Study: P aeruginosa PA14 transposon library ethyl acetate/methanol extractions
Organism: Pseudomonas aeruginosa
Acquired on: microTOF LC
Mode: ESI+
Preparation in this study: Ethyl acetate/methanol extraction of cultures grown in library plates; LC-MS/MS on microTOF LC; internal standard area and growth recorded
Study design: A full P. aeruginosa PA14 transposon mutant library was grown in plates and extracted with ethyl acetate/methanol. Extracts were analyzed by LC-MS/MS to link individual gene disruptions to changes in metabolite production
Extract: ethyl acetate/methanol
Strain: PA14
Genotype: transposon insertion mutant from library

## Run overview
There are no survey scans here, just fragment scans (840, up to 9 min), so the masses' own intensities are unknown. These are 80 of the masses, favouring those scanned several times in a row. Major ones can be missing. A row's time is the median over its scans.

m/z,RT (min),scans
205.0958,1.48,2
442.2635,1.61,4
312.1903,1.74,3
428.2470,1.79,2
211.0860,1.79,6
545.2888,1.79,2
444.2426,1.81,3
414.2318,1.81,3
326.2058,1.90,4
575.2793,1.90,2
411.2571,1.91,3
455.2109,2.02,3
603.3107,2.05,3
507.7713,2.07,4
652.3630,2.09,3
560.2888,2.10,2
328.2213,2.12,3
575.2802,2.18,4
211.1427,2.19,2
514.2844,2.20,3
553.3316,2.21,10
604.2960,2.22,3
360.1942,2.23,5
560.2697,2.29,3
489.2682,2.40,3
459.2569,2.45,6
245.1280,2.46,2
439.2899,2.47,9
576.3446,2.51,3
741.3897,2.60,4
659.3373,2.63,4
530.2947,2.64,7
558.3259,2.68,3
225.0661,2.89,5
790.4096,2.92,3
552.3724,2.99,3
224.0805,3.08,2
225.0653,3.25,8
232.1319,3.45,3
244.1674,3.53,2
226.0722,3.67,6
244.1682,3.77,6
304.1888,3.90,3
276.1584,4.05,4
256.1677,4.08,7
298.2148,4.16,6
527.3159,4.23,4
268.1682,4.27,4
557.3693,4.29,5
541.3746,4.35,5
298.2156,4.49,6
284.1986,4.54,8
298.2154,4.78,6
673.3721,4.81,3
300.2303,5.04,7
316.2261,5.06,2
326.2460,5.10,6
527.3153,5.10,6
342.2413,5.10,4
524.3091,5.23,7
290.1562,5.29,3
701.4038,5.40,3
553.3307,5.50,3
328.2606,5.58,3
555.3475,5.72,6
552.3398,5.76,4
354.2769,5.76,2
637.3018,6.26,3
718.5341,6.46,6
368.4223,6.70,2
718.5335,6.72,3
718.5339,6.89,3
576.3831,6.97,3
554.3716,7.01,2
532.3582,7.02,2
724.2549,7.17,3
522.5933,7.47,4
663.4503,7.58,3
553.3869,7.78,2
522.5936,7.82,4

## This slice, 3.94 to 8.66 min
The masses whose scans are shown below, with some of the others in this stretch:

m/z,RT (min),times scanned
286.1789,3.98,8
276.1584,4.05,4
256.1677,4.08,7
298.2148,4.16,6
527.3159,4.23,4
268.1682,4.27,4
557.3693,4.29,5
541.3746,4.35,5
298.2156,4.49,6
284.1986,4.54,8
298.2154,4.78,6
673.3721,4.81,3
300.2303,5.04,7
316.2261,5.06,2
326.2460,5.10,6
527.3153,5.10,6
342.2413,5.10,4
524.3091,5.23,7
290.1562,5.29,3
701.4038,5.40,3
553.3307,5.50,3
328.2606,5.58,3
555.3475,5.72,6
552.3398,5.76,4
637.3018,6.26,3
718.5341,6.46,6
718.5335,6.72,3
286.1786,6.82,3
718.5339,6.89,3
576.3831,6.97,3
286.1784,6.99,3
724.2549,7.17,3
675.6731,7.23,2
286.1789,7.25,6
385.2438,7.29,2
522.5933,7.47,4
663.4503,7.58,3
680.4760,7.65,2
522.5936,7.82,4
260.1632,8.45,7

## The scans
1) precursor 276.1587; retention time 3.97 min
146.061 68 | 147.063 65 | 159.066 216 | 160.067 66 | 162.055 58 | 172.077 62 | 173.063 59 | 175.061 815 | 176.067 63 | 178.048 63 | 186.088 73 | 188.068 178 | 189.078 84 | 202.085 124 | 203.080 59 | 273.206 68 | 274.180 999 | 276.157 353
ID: Likely formula C16H21NO3 ([M+H]+, ion C16H22NO3+).

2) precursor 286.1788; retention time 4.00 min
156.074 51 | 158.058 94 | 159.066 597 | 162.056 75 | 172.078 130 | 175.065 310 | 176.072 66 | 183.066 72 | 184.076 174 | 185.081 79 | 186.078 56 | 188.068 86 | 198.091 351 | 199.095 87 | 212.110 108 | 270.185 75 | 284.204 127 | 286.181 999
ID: [M+H]+ of C18H23NO2; best candidate, uncertain: 1-hydroxy-2-(non-1-en-1-yl)quinolin-4-one, CCCCCCCC=Cc1cc(=O)c2ccccc2n1O. Likely class: Quinolines and derivatives.
Candidates for C18H23NO2 [M+H]+, with the chance of each:
  1-hydroxy-2-(non-1-en-1-yl)quinolin-4-one, CCCCCCCC=Cc1cc(=O)c2ccccc2n1O: 0.58
  CCCCCC=CCc1c(C)c(O)c2ccccc2[n+]1[O-]: 0.15
  other: 0.27

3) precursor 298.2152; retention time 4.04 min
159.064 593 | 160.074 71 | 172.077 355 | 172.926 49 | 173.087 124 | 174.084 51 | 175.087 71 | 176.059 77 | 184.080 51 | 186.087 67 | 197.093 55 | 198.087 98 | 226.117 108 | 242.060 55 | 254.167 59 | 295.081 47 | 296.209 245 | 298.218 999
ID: Ion formula probably C20H28NO+. A better scan would help confirm this.

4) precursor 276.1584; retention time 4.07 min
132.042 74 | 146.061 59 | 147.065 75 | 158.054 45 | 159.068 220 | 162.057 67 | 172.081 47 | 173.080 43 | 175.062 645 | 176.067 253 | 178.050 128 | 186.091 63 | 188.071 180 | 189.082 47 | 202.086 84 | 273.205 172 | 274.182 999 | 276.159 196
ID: Composition C16H22NO3+; not identified further.

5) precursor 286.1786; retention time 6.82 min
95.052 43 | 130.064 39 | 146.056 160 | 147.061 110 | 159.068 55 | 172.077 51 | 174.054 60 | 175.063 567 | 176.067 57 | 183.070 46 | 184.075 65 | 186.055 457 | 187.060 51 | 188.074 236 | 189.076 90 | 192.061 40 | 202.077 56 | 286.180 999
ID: Likely formula C18H23NO2 ([M+H]+, ion C18H24NO2+). Likely class: Quinolines and derivatives.

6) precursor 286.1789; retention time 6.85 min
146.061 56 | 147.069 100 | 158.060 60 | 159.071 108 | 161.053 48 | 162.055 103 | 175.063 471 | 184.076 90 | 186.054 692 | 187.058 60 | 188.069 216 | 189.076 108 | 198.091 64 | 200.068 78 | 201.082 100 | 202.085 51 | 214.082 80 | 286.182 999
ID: Likely formula C18H23NO2 ([M+H]+, ion C18H24NO2+).

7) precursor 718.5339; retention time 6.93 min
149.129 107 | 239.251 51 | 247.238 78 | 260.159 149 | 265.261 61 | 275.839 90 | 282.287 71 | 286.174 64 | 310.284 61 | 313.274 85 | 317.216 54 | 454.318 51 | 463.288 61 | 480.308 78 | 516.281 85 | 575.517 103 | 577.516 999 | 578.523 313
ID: Likely formula C39H76NO8P ([M+H]+, ion C39H77NO8P+).

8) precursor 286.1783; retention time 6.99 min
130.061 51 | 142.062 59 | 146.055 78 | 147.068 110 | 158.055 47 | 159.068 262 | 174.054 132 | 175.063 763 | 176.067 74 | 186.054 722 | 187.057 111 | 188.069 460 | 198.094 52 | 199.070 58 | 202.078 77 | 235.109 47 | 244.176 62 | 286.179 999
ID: Likely formula C18H23NO2 ([M+H]+, ion C18H24NO2+).

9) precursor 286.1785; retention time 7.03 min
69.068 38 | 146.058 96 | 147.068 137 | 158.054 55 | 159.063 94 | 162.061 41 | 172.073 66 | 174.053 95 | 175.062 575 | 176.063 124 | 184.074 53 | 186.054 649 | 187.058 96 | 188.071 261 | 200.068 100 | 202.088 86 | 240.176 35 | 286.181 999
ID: Likely formula C18H23NO2 ([M+H]+, ion C18H24NO2+). Likely class: Quinolines and derivatives.

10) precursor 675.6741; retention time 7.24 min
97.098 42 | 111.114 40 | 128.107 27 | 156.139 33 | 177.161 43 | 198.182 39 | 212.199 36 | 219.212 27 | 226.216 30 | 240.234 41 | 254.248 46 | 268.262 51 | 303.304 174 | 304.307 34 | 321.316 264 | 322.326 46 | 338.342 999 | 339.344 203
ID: Composition C44H87N2O2+; not identified further. Likely class: Fatty Acyls.

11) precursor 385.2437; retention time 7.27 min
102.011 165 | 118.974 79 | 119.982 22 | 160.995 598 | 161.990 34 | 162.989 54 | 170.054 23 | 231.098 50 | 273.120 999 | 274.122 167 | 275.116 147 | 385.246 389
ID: Likely formula C19H36N4S2 ([M+H]+, ion C19H37N4S2+).
Candidates for C19H36N4S2 [M+H]+, with the chance of each:
  4,6-bis(octylsulfanyl)-1,3,5-triazin-2-amine, CCCCCCCCSc1nc(N)nc(SCCCCCCCC)n1: 0.37
  6-(dioctylamino)-1H-1,3,5-triazine-2,4-dithione, CCCCCCCCN(CCCCCCCC)c1nc(=S)[nH]c(=S)[nH]1: 0.11
  6-[bis(2-ethylhexyl)amino]-1H-1,3,5-triazine-2,4-dithione, CCCCC(CC)CN(CC(CC)CCCC)c1nc(=S)[nH]c(=S)[nH]1: 0.08
  CCCCC(CC)CSc1nc(N)nc(SCC(CC)CCCC)n1 (in silico): 0.06
  other: 0.38

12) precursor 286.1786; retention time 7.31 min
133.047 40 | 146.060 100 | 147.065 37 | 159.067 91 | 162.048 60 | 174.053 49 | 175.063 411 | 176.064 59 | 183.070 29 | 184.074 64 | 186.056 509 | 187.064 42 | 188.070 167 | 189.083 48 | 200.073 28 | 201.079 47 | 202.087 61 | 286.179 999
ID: Likely formula C18H23NO2 ([M+H]+, ion C18H24NO2+). Likely class: Quinolines and derivatives.

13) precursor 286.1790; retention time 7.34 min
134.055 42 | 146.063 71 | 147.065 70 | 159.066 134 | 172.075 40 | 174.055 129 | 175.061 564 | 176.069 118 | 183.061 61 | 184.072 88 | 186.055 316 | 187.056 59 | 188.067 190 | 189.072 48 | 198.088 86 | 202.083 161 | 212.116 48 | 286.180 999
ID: Likely formula C18H23NO2 ([M+H]+, ion C18H24NO2+). Likely class: Quinolines and derivatives.

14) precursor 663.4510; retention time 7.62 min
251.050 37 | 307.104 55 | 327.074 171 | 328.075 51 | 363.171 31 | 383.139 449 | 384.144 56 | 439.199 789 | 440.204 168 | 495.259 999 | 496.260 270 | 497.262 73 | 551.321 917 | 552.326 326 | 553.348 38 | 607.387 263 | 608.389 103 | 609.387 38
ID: Likely Tris(2,4-di-tert-butylphenyl)phosphate, CC(C)(C)c1ccc(OP(=O)(Oc2ccc(C(C)(C)C)cc2C(C)(C)C)Oc2ccc(C(C)(C)C)cc2C(C)(C)C)c(C(C)(C)C)c1 (C42H63O4P, [M+H]+). Some main peaks are unassigned, so the spectrum may be mixed.

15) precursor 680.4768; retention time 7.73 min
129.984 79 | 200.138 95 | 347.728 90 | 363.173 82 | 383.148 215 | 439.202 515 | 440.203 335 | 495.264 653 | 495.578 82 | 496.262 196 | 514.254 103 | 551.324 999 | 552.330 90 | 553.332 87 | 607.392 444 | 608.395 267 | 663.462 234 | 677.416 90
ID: Elutes with scan 14, and together they fit one molecule, C42H63O4P, as [M+H]+ there and [M+NH4]+ here. The ion is then C42H67NO4P+.

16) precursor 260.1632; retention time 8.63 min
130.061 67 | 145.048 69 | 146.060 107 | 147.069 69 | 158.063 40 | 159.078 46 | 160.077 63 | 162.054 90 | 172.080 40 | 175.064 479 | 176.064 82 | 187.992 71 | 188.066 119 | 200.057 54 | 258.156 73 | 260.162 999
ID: Likely formula C16H21NO2 ([M+H]+, ion C16H22NO2+).
Candidates for C16H21NO2 [M+H]+, with the chance of each:
  2-heptyl-3-hydroxy-4(1H)-Quinolone, CCCCCCCc1nc2ccccc2c(O)c1O: 0.36
  other: 0.64

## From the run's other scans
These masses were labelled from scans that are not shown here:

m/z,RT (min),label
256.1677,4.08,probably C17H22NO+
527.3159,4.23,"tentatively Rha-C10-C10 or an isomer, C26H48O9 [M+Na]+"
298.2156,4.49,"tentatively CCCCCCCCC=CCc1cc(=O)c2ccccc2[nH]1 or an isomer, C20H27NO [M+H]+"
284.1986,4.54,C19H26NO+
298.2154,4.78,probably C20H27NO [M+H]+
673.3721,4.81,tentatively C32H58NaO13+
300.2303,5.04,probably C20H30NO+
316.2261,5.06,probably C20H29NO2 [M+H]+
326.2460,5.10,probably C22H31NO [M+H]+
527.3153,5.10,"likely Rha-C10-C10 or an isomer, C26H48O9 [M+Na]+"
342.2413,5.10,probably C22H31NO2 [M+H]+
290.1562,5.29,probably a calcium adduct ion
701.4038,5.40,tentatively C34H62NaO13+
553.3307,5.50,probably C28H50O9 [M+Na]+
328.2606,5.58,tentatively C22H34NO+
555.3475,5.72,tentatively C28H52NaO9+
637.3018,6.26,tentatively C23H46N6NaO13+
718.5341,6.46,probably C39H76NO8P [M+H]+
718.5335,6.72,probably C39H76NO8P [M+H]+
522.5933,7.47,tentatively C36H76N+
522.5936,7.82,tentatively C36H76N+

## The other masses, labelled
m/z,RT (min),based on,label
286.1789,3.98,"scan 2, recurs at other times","tentatively 1-hydroxy-2-(non-1-en-1-yl)quinolin-4-one, C18H23NO2 [M+H]+ (perhaps background, or a peak's tail)"
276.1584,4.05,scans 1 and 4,probably C16H21NO3 [M+H]+
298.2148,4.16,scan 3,tentatively C20H28NO+
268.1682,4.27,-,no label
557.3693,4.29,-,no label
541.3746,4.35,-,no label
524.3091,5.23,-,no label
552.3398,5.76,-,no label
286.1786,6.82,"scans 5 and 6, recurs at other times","probably C18H23NO2 [M+H]+ (perhaps background, or a peak's tail)"
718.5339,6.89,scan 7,probably C39H76NO8P [M+H]+
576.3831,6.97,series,"probably an ethoxylated polymer, in a series 44.026 Da apart in neutral mass"
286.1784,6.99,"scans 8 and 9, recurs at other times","probably C18H23NO2 [M+H]+ (perhaps background, or a peak's tail)"
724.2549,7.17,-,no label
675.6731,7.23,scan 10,C44H87N2O2+
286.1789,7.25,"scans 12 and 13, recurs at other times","probably C18H23NO2 [M+H]+ (perhaps background, or a peak's tail)"
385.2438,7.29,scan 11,probably C19H36N4S2 [M+H]+
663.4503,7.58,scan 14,"likely Tris(2,4-di-tert-butylphenyl)phosphate, C42H63O4P [M+H]+ (the spectrum may be mixed), usually a lab contaminant"
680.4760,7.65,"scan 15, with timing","probably [M+NH4]+ of the molecule that gives 663.4503 (likely Tris(2,4-di-tert-butylphenyl)phosphate), usually a lab contaminant"
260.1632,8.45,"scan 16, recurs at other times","probably C16H21NO2 [M+H]+ (perhaps background, or a peak's tail)"

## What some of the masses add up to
- At 7.58 min, 2 masses probably come from one molecule, likely Tris(2,4-di-tert-butylphenyl)phosphate (C42H63O4P), usually a lab contaminant: 663.4503 [M+H]+ and 680.4760 [M+NH4]+.